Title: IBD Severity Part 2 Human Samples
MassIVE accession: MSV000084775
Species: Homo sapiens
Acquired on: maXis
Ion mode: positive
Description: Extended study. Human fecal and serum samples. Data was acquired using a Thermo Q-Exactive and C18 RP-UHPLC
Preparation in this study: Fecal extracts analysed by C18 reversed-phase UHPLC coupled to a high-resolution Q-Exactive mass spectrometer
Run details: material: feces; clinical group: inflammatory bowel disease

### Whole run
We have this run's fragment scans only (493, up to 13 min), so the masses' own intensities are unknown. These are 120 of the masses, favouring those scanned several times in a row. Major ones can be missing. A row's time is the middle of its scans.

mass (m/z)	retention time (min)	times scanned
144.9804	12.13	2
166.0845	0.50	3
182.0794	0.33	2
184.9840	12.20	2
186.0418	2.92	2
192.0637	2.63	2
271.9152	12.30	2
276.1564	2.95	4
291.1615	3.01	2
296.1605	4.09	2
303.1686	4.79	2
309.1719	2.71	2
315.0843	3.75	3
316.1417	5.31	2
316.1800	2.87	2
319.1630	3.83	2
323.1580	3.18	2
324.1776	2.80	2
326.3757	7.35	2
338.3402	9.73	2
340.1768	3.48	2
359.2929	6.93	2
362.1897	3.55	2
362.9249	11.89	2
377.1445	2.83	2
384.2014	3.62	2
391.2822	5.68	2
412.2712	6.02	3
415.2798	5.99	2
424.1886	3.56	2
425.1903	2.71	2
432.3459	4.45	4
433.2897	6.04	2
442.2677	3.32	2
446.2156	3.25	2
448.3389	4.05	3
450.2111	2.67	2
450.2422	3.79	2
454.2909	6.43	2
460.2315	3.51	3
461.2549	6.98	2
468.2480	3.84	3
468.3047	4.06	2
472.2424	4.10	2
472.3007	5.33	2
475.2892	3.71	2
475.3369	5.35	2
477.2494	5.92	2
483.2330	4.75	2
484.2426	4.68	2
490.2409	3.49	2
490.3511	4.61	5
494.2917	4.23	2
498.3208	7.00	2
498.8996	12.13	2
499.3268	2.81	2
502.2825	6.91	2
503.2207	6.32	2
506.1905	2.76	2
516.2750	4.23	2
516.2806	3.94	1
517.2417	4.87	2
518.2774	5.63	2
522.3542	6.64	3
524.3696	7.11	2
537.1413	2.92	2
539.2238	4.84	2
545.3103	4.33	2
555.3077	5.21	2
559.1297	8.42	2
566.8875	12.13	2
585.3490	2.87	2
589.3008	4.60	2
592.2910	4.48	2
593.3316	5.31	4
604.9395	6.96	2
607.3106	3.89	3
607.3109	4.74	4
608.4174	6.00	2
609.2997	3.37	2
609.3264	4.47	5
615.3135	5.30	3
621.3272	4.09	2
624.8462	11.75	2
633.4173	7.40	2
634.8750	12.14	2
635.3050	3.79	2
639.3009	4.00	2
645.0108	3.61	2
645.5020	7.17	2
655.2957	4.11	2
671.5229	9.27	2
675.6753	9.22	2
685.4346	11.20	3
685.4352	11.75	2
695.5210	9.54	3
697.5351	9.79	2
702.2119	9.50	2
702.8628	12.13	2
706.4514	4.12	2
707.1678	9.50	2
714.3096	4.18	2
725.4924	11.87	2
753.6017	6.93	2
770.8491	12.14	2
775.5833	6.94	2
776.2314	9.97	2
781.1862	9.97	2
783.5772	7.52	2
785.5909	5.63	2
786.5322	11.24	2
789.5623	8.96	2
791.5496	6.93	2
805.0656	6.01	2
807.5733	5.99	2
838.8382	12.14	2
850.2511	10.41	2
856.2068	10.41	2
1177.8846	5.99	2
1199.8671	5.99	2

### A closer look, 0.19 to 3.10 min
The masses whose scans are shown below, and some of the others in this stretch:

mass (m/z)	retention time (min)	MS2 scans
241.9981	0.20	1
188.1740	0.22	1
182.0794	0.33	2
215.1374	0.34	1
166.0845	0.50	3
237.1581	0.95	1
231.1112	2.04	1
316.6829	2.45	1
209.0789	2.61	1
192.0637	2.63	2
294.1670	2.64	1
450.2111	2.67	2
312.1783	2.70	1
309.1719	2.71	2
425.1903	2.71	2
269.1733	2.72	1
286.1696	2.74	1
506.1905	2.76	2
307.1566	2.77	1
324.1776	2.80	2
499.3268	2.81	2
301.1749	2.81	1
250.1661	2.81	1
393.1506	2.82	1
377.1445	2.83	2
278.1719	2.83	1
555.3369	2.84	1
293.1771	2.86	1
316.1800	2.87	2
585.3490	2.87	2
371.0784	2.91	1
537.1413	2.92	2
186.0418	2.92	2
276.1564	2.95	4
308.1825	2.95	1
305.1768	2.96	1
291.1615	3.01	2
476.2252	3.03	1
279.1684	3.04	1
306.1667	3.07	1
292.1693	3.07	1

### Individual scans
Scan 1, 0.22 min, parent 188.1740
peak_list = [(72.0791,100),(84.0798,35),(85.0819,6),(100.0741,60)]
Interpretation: Likely formula C9H21N3O ([M+H]+, ion C9H22N3O+).
Chance of each structure for C9H21N3O [M+H]+: 0.27 N1-Acetylspermidine, CC(=O)NCCCNCCCCN; 0.73 not listed
Fragment ions: m/z 72.0791 C4H10N+; m/z 84.0798 C5H10N+; m/z 100.0741 C5H10NO+ (loss of C4H12N2)

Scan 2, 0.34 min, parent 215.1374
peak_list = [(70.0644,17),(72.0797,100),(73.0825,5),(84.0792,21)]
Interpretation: Likely formula C10H18N2O3 ([M+H]+, ion C10H19N2O3+).
Fragment ions: m/z 70.0644 C4H8N+; m/z 72.0797 C4H10N+; m/z 84.0792 C5H10N+

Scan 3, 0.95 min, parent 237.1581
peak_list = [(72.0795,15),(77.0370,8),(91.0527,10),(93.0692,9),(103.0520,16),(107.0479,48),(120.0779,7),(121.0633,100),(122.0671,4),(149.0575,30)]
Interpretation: Likely formula C13H20N2O2 ([M+H]+, ion C13H21N2O2+).
Chance of each structure for C13H20N2O2 [M+H]+: 0.17 NCCCCNC(=O)CCc1cccc(O)c1 (in silico); 0.05 N-(4-aminobutyl)-3-(2-hydroxyphenyl)propanamide, NCCCCNC(=O)CCc1ccccc1O; 0.78 not listed
Fragment ions: m/z 72.0795 C4H10N+; m/z 77.0370 C6H5+; m/z 91.0527 C7H7+; m/z 93.0692 C7H9+; m/z 103.0520 C8H7+; m/z 107.0479 C7H7O+; m/z 120.0779 C8H10N+; m/z 121.0633 C8H9O+; m/z 149.0575 C9H9O2+ (loss of C4H12N2)

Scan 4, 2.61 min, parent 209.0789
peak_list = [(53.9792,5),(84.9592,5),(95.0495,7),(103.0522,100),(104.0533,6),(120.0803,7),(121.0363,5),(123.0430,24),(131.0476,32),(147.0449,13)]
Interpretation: The ion is C11H13O4+.
Chance of each structure: 0.17 5-(3,4-Dihydroxybenzyl)-4,5-dihydrofuran-2(3H)-one, O=C1CCC(Cc2ccc(O)c(O)c2)O1 as [M+H]+; 0.05 4-Hydroxy-(3',4'-dihydroxyphenyl)-valeric acid, O=C(O)CCC(O)Cc1ccc(O)c(O)c1 as [M+H-H2O]+; 0.03 5-[(2,3-dihydroxyphenyl)methyl]oxolan-2-one, O=C1CCC(Cc2cccc(O)c2O)O1 as [M+H]+; 0.75 not listed
Fragment ions: m/z 95.0495 C6H7O+; m/z 103.0522 C8H7+; m/z 123.0430 C7H7O2+ (loss of C4H6O2); m/z 131.0476 C9H7O+ (loss of C2H6O3)

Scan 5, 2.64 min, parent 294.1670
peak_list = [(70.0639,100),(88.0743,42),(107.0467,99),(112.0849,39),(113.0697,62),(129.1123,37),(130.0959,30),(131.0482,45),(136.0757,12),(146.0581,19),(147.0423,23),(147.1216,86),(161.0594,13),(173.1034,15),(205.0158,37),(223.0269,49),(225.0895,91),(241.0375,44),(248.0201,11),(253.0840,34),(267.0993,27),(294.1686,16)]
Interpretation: Best ion formula, uncertain: C16H24NO4+. This ion alone may not settle the call.

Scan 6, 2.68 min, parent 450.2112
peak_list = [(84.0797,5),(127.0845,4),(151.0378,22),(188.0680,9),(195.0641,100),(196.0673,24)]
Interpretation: Likely formula C23H32NO8 ([M]+, ion C23H32NO8+).
Chance of each structure for C23H32NO8 [M]+: 0.20 COc1cc(C(O)C(CO)Oc2ccc(C(=O)OCC[N+](C)(C)C)cc2OC)ccc1O (in silico); 0.80 not listed
Fragment ions: m/z 84.0797 C5H10N+; m/z 151.0378 C8H7O3+; m/z 188.0680 C11H10NO2+; m/z 195.0641 C10H11O4+

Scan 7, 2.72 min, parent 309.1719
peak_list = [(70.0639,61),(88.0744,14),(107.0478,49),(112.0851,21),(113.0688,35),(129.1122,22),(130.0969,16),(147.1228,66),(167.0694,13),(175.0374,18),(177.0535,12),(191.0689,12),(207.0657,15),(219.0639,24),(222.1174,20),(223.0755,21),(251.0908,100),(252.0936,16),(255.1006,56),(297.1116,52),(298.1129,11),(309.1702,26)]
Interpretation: Likely metal adduct ion.

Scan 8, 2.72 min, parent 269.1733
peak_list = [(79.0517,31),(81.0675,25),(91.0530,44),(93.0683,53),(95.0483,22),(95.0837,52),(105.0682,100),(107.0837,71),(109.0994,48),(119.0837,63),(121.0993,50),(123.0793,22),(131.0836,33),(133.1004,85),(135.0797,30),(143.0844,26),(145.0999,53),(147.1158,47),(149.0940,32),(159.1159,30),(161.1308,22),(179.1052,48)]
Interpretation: The ion is C15H25O4+.
Chance of each structure for C15H24O4 [M+H]+: 0.06 Deoxydihydro-artemisinin, CC1CCC2C(C)C(O)OC3OC4(C)CCC1C32O4; 0.04 CC1CCC2C(C)COC3OC4(C)CCC1C32OO4; 0.90 not listed
Fragment ions: m/z 79.0517 C6H7+; m/z 81.0675 C6H9+; m/z 91.0530 C7H7+; m/z 93.0683 C7H9+; m/z 95.0483 C6H7O+; m/z 95.0837 C7H11+; m/z 105.0682 C8H9+; m/z 107.0837 C8H11+; m/z 109.0994 C8H13+; m/z 119.0837 C9H11+; m/z 121.0993 C9H13+; m/z 123.0793 C8H11O+; m/z 131.0836 C10H11+; m/z 133.1004 C10H13+; m/z 135.0797 C9H11O+; m/z 143.0844 C11H11+; m/z 145.0999 C11H13+; m/z 147.1158 C11H15+; m/z 149.0940 C10H13O+; m/z 159.1159 C12H15+; m/z 161.1308 C12H17+; m/z 179.1052 C11H15O2+ (loss of C4H10O2)

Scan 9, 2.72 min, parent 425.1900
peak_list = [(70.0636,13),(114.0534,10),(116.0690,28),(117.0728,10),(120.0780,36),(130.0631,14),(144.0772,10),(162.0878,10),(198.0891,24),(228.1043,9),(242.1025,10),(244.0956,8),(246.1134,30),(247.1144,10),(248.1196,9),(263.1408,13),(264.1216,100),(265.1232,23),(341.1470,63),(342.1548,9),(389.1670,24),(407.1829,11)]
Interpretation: Likely formula C20H28N2O8 ([M+H]+, ion C20H29N2O8+). Likely class: Carboxylic acids and derivatives.
Chance of each structure for C20H28N2O8 [M+H]+: 0.19 O=C(CNC(Cc1ccccc1)C(=O)N1CCCC1C(=O)O)C(O)C(O)C(O)CO (in silico); 0.04 O=C(O)C1CCCN1C(=O)C(Cc1ccccc1)NCC1(O)OC(CO)C(O)C1O (in silico); 0.77 not listed
Fragment ions: m/z 70.0636 C4H8N+; m/z 114.0534 C5H8NO2+; m/z 116.0690 C5H10NO2+; m/z 120.0780 C8H10N+; m/z 130.0631 C9H8N+; m/z 198.0891 C13H12NO+; m/z 228.1043 C7H18NO7+; m/z 244.0956 C14H14NO3+; m/z 263.1408 C19H19O+; m/z 264.1216 C14H18NO4+; m/z 341.1470 C19H21N2O4+; m/z 389.1670 C20H25N2O6+ (loss of 2 H2O)

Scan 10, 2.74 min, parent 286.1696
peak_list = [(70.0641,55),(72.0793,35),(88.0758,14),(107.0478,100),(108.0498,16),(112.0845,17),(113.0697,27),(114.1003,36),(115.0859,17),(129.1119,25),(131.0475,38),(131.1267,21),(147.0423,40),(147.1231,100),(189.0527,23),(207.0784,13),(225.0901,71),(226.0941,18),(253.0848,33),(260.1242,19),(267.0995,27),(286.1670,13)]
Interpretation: Likely metal adduct ion.

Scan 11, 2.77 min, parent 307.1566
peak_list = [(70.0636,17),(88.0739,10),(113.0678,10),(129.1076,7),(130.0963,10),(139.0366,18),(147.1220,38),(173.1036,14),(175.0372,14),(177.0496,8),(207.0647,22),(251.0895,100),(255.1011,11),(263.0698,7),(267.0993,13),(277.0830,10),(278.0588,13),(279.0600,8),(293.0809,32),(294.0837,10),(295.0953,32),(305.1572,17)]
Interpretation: Fragments with one fitting formula: 147.1220 C5H15N4O+, 88.0739 C4H10NO+, 70.0636 C4H8N+.

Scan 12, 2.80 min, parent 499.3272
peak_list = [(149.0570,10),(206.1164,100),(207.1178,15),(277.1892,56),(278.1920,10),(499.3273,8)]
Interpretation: [M+H]+ of C28H42N4O4; a weak lead is O=C(CCc1ccccc1O)NCCCNCCCCNCCCNC(=O)CCc1ccccc1O or something close to it. Likely class: Phenols.
Chance of each structure for C28H42N4O4 [M+H]+: 0.41 O=C(CCc1ccccc1O)NCCCNCCCCNCCCNC(=O)CCc1ccccc1O; 0.27 O=C(CCc1ccc(O)cc1)NCCCNCCCCNCCCNC(=O)CCc1ccc(O)cc1; 0.32 not listed
Fragment ions: m/z 206.1164 C12H16NO2+; m/z 277.1892 C16H25N2O2+; m/z 499.3273 C28H43N4O4+ (precursor)

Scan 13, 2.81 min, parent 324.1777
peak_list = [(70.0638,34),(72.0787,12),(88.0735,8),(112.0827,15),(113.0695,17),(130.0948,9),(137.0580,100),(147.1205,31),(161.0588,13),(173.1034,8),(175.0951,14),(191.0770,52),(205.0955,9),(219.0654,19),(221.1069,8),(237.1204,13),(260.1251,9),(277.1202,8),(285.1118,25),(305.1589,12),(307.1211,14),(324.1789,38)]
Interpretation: Fragments with one fitting formula: 130.0948 C5H12N3O+, 88.0735 C4H10NO+, 72.0787 C4H10N+, 70.0638 C4H8N+.

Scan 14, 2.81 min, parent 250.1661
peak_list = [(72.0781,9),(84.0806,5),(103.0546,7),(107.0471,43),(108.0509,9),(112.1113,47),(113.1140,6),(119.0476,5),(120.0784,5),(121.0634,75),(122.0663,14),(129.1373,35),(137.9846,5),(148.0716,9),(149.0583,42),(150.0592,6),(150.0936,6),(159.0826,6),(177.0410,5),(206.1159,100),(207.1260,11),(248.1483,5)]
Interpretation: Ranked ion formulas (unconfirmed): C12H20N5O+ 0.18. Fragments with one fitting formula: 129.1373 C7H17N2+, 112.1113 C7H14N+, 84.0806 C5H10N+.

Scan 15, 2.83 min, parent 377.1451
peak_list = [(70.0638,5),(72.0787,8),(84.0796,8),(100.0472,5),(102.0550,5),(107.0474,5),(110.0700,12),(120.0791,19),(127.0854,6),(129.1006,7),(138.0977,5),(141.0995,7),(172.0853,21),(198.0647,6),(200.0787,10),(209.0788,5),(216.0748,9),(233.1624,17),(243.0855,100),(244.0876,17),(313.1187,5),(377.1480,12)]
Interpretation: Likely Riboflavin, Cc1cc2nc3c(=O)[nH]c(=O)nc-3n(CC(O)C(O)C(O)CO)c2cc1C (C17H20N4O6, [M+H]+).
Chance of each structure for C17H20N4O6 [M+H]+: 0.86 Riboflavin, Cc1cc2nc3c(=O)[nH]c(=O)nc-3n(CC(O)C(O)C(O)CO)c2cc1C; 0.14 not listed
Fragment ions: m/z 70.0638 C4H8N+; m/z 72.0787 C4H10N+; m/z 84.0796 C5H10N+; m/z 102.0550 C4H8NO2+; m/z 107.0474 C7H7O+; m/z 110.0700 C5H8N3+; m/z 120.0791 C8H10N+; m/z 127.0854 C6H11N2O+; m/z 129.1006 C6H13N2O+; m/z 141.0995 C7H13N2O+; m/z 172.0853 C10H10N3+; m/z 198.0647 C11H8N3O+; m/z 200.0787 C11H10N3O+; m/z 216.0748 C11H10N3O2+; m/z 233.1624 C14H21N2O+

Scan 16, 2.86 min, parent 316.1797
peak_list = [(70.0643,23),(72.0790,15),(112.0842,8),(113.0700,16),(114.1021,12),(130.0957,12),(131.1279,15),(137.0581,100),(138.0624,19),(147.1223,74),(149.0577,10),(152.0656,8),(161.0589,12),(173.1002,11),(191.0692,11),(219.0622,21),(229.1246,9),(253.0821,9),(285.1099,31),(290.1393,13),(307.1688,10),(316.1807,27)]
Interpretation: Fragments with one fitting formula: 147.1223 C5H15N4O+, 131.1279 C5H15N4+, 113.0700 C5H9N2O+, 72.0790 C4H10N+, 70.0643 C4H8N+.

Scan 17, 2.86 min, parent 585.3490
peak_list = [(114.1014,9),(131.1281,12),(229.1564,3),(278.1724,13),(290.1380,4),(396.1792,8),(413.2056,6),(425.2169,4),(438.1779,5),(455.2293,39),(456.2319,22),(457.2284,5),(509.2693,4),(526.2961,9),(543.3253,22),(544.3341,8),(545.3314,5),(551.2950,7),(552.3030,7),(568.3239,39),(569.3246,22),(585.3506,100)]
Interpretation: Ranked ion formulas (unconfirmed): C33H49N2O7+ 0.18. Mass differences fit NH3 to 568.3239. Fragments with one fitting formula: 131.1281 C5H15N4+.

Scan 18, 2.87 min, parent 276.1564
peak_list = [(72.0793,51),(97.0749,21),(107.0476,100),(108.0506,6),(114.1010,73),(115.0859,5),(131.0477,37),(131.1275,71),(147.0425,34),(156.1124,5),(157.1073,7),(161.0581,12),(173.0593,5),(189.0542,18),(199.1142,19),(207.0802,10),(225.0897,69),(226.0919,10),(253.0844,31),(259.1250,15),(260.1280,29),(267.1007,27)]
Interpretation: Fragments with one fitting formula: 131.1275 C5H15N4+, 115.0859 C5H11N2O+, 72.0793 C4H10N+.

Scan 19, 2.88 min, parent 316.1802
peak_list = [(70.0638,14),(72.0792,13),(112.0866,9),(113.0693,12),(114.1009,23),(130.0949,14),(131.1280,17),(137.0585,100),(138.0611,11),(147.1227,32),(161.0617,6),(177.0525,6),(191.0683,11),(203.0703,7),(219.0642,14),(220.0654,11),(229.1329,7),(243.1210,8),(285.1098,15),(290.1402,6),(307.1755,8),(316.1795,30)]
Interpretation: Fragments with one fitting formula: 147.1227 C5H15N4O+, 131.1280 C5H15N4+, 130.0949 C5H12N3O+, 72.0792 C4H10N+, 70.0638 C4H8N+.

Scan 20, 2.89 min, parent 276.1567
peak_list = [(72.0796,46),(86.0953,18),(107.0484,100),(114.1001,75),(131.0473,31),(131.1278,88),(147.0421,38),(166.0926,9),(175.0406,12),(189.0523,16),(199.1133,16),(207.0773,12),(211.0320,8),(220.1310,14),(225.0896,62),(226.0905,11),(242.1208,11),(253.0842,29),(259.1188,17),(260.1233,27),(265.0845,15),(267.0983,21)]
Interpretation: Fragments with one fitting formula: 131.1278 C5H15N4+, 114.1001 C5H12N3+, 86.0953 C5H12N+, 72.0796 C4H10N+.

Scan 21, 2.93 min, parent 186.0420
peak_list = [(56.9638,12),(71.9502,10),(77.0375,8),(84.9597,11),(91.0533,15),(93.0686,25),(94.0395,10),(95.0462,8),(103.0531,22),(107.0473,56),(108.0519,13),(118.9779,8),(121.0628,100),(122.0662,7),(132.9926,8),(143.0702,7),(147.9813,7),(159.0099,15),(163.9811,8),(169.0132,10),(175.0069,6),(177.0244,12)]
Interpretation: Ranked ion formulas (unconfirmed): C7H9ClN3O+ 0.46; C6H9N3O2P+ 0.08.

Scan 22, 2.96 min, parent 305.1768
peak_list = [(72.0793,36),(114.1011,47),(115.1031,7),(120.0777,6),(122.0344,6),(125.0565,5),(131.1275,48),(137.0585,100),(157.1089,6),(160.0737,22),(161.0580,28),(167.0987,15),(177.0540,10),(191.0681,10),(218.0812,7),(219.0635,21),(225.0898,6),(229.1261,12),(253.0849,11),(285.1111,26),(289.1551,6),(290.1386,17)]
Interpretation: Fragments with one fitting formula: 131.1275 C5H15N4+, 72.0793 C4H10N+.

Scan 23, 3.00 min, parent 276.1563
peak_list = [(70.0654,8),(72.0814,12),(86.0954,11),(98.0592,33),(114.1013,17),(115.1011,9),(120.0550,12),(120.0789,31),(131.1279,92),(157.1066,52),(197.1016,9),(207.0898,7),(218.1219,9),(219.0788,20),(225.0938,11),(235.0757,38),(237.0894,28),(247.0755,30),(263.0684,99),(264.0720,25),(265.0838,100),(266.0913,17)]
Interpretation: Fragments with one fitting formula: 131.1279 C5H15N4+, 86.0954 C5H12N+, 72.0814 C4H10N+, 70.0654 C4H8N+.

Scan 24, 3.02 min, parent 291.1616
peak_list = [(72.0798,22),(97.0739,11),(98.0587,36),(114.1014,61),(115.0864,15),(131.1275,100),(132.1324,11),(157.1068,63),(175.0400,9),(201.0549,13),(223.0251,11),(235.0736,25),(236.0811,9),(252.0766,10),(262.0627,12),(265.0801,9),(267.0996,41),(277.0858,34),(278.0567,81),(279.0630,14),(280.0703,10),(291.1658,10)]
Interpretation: Fragments with one fitting formula: 131.1275 C5H15N4+, 72.0798 C4H10N+.

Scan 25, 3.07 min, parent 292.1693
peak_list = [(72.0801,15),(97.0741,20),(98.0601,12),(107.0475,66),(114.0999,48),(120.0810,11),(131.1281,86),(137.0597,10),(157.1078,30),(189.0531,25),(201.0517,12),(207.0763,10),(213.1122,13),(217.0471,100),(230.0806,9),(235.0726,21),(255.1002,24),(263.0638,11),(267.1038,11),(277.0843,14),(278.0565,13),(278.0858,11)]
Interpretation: Fragments with one fitting formula: 131.1281 C5H15N4+, 114.0999 C5H12N3+, 72.0801 C4H10N+.

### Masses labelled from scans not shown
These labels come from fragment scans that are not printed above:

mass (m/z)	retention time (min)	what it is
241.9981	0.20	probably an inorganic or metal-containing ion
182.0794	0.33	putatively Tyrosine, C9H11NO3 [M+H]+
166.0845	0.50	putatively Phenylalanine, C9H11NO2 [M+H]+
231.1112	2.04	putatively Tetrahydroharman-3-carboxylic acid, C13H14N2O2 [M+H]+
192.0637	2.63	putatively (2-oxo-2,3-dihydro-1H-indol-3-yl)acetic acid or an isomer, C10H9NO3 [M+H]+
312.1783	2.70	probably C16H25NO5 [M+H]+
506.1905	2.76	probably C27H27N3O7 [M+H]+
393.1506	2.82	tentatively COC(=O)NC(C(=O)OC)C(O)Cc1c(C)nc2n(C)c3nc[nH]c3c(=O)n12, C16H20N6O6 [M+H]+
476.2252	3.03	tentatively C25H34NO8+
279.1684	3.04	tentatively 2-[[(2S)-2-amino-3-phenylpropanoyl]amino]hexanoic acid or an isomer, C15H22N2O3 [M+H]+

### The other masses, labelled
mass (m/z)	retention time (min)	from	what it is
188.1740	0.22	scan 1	probably C9H21N3O [M+H]+
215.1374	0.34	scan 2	probably C10H18N2O3 [M+H]+
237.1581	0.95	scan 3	probably C13H20N2O2 [M+H]+
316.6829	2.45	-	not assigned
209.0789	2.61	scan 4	C11H13O4+
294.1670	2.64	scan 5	tentatively C16H24NO4+
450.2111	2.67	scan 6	probably C23H32NO8 [M]+
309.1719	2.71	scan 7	probably a metal adduct ion
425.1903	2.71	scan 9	probably C20H28N2O8 [M+H]+
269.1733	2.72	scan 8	C15H25O4+
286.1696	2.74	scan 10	probably a metal adduct ion
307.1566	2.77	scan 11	not assigned
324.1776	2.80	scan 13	not assigned
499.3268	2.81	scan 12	tentatively O=C(CCc1ccccc1O)NCCCNCCCCNCCCNC(=O)CCc1ccccc1O or an isomer, C28H42N4O4 [M+H]+
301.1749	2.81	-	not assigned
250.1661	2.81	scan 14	not assigned
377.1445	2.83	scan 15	likely Riboflavin, C17H20N4O6 [M+H]+
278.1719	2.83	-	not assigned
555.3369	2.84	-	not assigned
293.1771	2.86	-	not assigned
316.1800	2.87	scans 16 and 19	not assigned
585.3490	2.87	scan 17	not assigned
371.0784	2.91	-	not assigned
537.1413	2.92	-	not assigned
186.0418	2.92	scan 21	not assigned
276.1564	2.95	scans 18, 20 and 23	not assigned
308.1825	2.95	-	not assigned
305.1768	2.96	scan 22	not assigned
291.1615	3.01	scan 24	not assigned
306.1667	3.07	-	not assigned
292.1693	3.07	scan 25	not assigned